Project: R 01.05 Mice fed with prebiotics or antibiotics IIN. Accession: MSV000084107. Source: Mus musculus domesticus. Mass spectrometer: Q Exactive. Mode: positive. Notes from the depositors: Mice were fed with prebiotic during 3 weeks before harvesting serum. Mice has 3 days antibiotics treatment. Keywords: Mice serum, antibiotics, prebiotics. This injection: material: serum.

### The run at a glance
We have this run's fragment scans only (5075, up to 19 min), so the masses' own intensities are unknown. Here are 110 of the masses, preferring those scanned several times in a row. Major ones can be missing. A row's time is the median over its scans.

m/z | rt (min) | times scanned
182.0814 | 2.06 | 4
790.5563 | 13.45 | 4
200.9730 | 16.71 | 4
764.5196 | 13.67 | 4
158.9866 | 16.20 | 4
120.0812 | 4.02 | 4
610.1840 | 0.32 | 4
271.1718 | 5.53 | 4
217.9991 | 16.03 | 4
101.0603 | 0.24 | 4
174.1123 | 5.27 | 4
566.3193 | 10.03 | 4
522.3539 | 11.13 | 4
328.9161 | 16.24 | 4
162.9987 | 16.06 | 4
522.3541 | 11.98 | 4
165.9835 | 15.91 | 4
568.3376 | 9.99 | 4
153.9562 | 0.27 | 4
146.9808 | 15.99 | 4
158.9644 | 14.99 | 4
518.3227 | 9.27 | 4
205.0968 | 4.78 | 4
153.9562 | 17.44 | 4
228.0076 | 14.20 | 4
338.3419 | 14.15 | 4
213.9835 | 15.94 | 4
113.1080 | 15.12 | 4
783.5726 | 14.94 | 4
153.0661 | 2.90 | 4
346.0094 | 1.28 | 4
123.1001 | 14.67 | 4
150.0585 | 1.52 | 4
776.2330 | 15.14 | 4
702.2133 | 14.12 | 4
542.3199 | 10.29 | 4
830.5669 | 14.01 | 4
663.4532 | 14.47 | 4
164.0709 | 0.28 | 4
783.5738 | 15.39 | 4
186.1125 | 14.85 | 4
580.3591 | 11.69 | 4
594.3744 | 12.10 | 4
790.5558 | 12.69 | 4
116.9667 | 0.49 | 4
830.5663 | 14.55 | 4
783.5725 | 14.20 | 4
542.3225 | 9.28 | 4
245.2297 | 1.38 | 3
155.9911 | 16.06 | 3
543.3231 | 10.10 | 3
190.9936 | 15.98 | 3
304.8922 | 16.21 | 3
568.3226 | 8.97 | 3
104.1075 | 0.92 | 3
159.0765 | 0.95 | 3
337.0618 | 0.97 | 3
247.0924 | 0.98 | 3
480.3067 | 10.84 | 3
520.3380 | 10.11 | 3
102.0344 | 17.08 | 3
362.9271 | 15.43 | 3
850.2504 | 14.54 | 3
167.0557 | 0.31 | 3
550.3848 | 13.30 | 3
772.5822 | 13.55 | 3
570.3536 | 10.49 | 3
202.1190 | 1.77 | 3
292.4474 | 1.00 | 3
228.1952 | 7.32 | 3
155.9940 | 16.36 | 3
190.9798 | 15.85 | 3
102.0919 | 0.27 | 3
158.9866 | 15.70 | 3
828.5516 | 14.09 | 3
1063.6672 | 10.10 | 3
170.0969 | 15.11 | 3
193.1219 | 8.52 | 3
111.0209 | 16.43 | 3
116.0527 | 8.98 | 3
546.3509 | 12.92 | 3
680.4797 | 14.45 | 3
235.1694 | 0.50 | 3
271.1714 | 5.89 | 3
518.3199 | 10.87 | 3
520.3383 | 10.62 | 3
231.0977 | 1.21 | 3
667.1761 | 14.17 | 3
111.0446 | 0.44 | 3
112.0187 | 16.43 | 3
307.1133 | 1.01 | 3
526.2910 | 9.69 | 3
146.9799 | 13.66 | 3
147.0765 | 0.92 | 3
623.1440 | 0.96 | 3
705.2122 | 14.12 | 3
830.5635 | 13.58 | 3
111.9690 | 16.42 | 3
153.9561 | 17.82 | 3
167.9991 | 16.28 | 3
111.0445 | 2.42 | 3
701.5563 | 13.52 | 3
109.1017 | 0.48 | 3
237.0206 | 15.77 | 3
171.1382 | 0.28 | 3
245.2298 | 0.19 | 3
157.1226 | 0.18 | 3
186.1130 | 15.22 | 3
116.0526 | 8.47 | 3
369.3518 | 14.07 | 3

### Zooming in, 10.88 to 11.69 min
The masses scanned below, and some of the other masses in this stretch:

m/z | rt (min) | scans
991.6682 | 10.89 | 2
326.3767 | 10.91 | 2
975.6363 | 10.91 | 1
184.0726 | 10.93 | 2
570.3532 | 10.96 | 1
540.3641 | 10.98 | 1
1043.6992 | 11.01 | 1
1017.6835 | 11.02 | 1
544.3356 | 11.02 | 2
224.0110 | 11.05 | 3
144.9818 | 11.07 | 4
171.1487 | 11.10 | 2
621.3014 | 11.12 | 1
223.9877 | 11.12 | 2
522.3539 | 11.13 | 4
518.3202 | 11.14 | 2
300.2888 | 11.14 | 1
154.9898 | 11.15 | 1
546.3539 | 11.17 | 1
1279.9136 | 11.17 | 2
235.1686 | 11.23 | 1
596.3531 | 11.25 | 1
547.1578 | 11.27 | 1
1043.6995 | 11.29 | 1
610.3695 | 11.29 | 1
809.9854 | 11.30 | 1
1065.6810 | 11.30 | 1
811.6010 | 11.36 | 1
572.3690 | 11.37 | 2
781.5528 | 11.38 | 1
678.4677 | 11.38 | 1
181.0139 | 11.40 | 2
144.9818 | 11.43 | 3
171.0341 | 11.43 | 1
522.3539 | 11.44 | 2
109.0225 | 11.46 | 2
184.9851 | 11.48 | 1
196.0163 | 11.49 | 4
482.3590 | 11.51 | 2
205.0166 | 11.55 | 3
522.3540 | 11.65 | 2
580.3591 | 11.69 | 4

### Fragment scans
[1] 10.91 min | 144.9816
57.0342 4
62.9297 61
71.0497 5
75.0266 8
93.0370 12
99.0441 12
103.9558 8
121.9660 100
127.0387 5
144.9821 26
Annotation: Reads as inorganic or metal-containing ion. Estimated probability 0.80.

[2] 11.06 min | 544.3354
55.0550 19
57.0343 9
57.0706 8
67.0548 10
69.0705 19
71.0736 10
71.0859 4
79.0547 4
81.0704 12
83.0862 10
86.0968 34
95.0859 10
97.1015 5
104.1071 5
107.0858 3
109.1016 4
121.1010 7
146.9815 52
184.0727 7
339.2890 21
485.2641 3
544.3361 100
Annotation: Likely the lipid LPC 18:1 (C26H52NO7P, [M+Na]+). Estimated probability 0.89.
Assigned peaks:
  55.0550 C4H7+
  57.0343 C3H5O+
  57.0706 C4H9+
  67.0548 C5H7+
  69.0705 C5H9+
  71.0859 C5H11+
  79.0547 C6H7+
  81.0704 C6H9+
  83.0862 C6H11+
  86.0968 C5H12N+
  95.0859 C7H11+
  97.1015 C7H13+
  104.1071 C5H14NO+
  107.0858 C8H11+
  109.1016 C8H13+
  121.1010 C9H13+
  146.9815 C2H5NaO4P+
  485.2641 C23H43NaO7P+ (C3H9N lost)
  544.3361 precursor

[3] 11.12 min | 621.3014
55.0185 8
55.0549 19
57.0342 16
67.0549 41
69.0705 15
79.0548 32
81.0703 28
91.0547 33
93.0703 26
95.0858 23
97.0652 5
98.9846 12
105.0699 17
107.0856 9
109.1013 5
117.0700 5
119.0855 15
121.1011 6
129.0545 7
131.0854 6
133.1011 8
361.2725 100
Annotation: Tentatively the lipid LPI 20:4 (C29H49O12P, [M+H]+). Estimated probability 0.55.
Assigned peaks:
  55.0185 C3H3O+
  55.0549 C4H7+
  57.0342 C3H5O+
  67.0549 C5H7+
  69.0705 C5H9+
  79.0548 C6H7+
  81.0703 C6H9+
  91.0547 C7H7+
  93.0703 C7H9+
  95.0858 C7H11+
  97.0652 C6H9O+
  98.9846 H4O4P+
  105.0699 C8H9+
  107.0856 C8H11+
  109.1013 C8H13+
  117.0700 C9H9+
  119.0855 C9H11+
  121.1011 C9H13+
  129.0545 C6H9O3+
  131.0854 C10H11+
  133.1011 C10H13+
  361.2725 C23H37O3+

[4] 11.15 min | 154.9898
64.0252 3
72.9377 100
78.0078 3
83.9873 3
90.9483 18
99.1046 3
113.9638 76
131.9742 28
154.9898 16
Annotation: Reads as inorganic or metal-containing ion. Estimated probability 0.80.

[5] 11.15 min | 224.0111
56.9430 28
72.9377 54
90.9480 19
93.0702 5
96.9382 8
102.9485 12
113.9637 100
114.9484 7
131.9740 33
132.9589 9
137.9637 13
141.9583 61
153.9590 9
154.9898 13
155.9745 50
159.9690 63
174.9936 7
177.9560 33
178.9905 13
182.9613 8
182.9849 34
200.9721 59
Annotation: Reads as inorganic or metal-containing ion. Estimated probability 0.80.

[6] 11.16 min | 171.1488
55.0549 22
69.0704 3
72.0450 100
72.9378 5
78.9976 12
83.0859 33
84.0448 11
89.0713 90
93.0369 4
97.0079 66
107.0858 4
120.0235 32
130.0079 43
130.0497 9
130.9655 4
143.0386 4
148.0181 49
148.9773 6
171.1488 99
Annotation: C9H19N2O+; most likely C9H18N2O as [M+H]+. No structure assigned. Estimated probability 0.79.
Chance of each structure for C9H18N2O [M+H]+:
  3-Cyclohexyl-1,1-dimethylurea, CN(C)C(=O)NC1CCCCC1, p=0.43
  other, p=0.57
Assigned peaks:
  55.0549 C4H7+
  72.0450 C3H6NO+ (C6H13N lost)
  83.0859 C6H11+ (C3H8N2O lost)
  84.0448 C4H6NO+ (C5H13N lost)
  89.0713 C3H9N2O+ (C6H10 lost)
  171.1488 precursor

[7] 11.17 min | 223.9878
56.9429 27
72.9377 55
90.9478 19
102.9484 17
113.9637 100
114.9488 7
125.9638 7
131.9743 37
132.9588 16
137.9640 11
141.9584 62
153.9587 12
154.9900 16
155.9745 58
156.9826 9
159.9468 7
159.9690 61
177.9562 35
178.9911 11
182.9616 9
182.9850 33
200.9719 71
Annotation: Reads as inorganic or metal-containing ion. Estimated probability 0.80.

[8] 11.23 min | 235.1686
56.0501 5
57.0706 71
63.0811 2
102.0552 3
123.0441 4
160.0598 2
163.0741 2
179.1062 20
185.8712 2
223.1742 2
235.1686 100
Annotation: Tentatively 3,5-Ditert-butyl-4-hydroxybenzaldehyde, CC(C)(C)c1cc(C=O)cc(C(C)(C)C)c1O (C15H22O2, [M+H]+). Estimated probability 0.69.
Chance of each structure for C15H22O2 [M+H]+:
  3,5-Ditert-butyl-4-hydroxybenzaldehyde, CC(C)(C)c1cc(C=O)cc(C(C)(C)C)c1O, p=0.69
  3,5-Di-tert-butylsalicylaldehyde, CC(C)(C)c1cc(C=O)c(O)c(C(C)(C)C)c1, p=0.06
  other, p=0.25
Assigned peaks:
  57.0706 C4H9+
  123.0441 C7H7O2+
  179.1062 C11H15O2+ (C4H8 lost)
  235.1686 precursor

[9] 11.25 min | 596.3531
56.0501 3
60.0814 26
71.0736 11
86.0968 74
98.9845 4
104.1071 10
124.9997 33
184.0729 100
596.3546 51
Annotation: Likely the lipid PC 20:1;O2 (C28H54NO10P, [M+H]+). Estimated probability 0.78.
Assigned peaks:
  60.0814 C3H10N+
  86.0968 C5H12N+
  98.9845 H4O4P+
  104.1071 C5H14NO+
  124.9997 C2H6O4P+
  184.0729 C5H15NO4P+
  596.3546 precursor

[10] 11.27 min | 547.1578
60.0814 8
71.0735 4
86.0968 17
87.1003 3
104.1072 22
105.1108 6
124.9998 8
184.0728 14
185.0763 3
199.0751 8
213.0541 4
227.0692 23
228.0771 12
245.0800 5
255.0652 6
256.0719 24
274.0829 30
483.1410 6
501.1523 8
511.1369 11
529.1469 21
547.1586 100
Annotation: Possibly a dimer of the ion at 274.0829. Mass differences fit H2O to 529.1469, 2 H2O to 511.1369, CH2O2 to 501.1523. Fragments with one fitting formula: 104.1072 C5H14NO+, 86.0968 C5H12N+, 60.0814 C3H10N+. Possible markers: 104.1072 (choline). Formula candidates: C25H27N2O12+, score 0.16.

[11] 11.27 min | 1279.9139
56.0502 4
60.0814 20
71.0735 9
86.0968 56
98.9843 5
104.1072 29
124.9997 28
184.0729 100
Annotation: Fragments with one fitting formula: 104.1072 C5H14NO+, 86.0968 C5H12N+, 60.0814 C3H10N+. Possible markers: 104.1072 (choline).

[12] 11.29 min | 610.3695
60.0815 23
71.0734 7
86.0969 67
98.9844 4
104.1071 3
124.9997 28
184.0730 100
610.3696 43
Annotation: Tentatively the lipid PC 21:1;O2 (C29H56NO10P, [M+H]+). Estimated probability 0.97.
Assigned peaks:
  60.0815 C3H10N+
  86.0969 C5H12N+
  124.9997 C2H6O4P+
  184.0730 C5H15NO4P+
  610.3696 precursor

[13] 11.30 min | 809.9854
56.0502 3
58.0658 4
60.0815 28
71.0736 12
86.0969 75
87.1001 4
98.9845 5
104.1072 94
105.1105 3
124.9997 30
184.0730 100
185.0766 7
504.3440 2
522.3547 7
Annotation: Fragments with one fitting formula: 104.1072 C5H14NO+, 86.0969 C5H12N+, 60.0815 C3H10N+. Possible markers: 104.1072 (choline).

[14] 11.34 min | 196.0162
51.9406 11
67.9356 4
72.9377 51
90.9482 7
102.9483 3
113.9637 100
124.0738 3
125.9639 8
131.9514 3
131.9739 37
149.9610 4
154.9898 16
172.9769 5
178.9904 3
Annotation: Reads as inorganic or metal-containing ion. Estimated probability 0.80.

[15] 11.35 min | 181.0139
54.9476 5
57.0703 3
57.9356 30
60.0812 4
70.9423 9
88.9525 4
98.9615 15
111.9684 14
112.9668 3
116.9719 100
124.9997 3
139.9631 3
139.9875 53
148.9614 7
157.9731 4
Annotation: Reads as inorganic or metal-containing ion. Estimated probability 0.80.

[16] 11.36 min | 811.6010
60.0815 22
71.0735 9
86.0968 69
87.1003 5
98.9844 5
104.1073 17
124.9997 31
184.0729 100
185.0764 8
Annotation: Likely the lipid PC 38:4 (C46H84NO8P, [M+H]+). The selected precursor is its M+1 isotope peak. Estimated probability 0.84.

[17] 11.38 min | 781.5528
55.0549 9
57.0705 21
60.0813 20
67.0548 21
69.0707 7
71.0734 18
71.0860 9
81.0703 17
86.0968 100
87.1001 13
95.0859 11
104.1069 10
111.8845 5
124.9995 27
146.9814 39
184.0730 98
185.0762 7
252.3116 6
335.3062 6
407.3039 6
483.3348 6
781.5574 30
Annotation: Fragments with one fitting formula: 104.1069 C5H14NO+, 95.0859 C7H11+, 86.0968 C5H12N+, 81.0703 C6H9+, 71.0860 C5H11+, 69.0707 C5H9+, 67.0548 C5H7+, 60.0813 C3H10N+, 57.0705 C4H9+, 55.0549 C4H7+.

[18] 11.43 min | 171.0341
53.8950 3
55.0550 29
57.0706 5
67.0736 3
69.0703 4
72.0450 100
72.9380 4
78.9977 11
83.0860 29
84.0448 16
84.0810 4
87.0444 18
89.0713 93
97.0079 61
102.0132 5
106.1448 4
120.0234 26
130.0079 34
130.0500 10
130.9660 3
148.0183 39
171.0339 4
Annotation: Fragments with one fitting formula: 84.0448 C4H6NO+, 55.0550 C4H7+. Possible markers: 84.0448 (glutamate or glutamine fragment).

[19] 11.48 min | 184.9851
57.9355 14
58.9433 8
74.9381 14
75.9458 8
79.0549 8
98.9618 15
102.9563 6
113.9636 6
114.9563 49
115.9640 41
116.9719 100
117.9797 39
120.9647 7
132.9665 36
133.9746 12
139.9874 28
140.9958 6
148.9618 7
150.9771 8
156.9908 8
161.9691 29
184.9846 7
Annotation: Reads as inorganic or metal-containing ion. Estimated probability 0.80.

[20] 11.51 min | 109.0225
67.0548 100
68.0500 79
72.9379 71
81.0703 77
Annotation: Reads as inorganic or metal-containing ion. This scan alone may not settle the call. Estimated probability 0.75.

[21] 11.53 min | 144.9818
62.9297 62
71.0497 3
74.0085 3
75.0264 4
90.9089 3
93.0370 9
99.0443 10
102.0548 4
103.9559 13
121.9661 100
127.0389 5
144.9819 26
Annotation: Reads as inorganic or metal-containing ion. Estimated probability 0.80.

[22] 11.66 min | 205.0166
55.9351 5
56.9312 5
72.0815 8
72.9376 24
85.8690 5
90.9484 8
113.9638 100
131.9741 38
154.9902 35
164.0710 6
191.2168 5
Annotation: Reads as inorganic or metal-containing ion. Estimated probability 0.80.

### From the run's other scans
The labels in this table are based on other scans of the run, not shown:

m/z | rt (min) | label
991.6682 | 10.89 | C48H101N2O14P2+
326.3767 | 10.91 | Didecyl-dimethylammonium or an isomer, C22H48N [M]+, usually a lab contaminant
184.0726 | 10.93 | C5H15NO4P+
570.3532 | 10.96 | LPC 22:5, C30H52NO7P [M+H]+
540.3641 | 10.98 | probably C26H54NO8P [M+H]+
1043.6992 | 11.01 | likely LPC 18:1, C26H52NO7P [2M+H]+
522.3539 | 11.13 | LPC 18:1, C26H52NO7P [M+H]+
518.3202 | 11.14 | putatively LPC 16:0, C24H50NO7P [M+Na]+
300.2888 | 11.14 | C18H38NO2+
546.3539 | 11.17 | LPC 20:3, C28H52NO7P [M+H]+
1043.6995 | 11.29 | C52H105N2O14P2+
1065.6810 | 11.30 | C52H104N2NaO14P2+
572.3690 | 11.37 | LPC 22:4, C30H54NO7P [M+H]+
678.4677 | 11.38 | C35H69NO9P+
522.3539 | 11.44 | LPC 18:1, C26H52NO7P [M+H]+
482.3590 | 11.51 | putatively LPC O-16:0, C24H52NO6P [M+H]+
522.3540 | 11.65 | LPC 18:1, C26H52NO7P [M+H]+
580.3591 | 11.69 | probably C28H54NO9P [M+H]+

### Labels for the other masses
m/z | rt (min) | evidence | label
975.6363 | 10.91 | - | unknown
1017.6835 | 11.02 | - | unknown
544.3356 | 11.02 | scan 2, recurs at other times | likely LPC 18:1, C26H52NO7P [M+Na]+ (perhaps background, or a peak's tail)
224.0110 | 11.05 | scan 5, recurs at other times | probably an inorganic or metal-containing ion (perhaps background, or a peak's tail)
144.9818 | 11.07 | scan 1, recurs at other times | probably an inorganic or metal-containing ion (perhaps background, or a peak's tail)
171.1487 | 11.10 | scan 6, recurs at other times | probably C9H18N2O [M+H]+ (perhaps background, or a peak's tail)
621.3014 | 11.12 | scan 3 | tentatively LPI 20:4, C29H49O12P [M+H]+
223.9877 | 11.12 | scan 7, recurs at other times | probably an inorganic or metal-containing ion (perhaps background, or a peak's tail)
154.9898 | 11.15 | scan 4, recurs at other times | probably an inorganic or metal-containing ion (perhaps background, or a peak's tail)
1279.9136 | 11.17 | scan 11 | unknown
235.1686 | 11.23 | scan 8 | tentatively 3,5-Ditert-butyl-4-hydroxybenzaldehyde, C15H22O2 [M+H]+, usually a lab contaminant
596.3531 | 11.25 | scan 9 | likely PC 20:1;O2, C28H54NO10P [M+H]+
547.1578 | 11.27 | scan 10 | unknown
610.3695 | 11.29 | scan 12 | tentatively PC 21:1;O2, C29H56NO10P [M+H]+
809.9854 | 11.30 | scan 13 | unknown
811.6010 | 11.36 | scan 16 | perhaps an isotope peak of C46H85NO8P+
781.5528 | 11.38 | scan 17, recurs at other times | unknown (perhaps background, or a peak's tail)
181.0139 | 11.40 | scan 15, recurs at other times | probably an inorganic or metal-containing ion (perhaps background, or a peak's tail)
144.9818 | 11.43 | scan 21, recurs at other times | probably an inorganic or metal-containing ion (perhaps background, or a peak's tail)
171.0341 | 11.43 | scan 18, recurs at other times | unknown (perhaps background, or a peak's tail)
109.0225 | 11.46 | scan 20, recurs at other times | probably an inorganic or metal-containing ion (perhaps background, or a peak's tail)
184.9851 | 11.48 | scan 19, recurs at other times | probably an inorganic or metal-containing ion (perhaps background, or a peak's tail)
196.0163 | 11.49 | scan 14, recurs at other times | probably an inorganic or metal-containing ion (perhaps background, or a peak's tail)
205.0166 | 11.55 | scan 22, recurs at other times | probably an inorganic or metal-containing ion (perhaps background, or a peak's tail)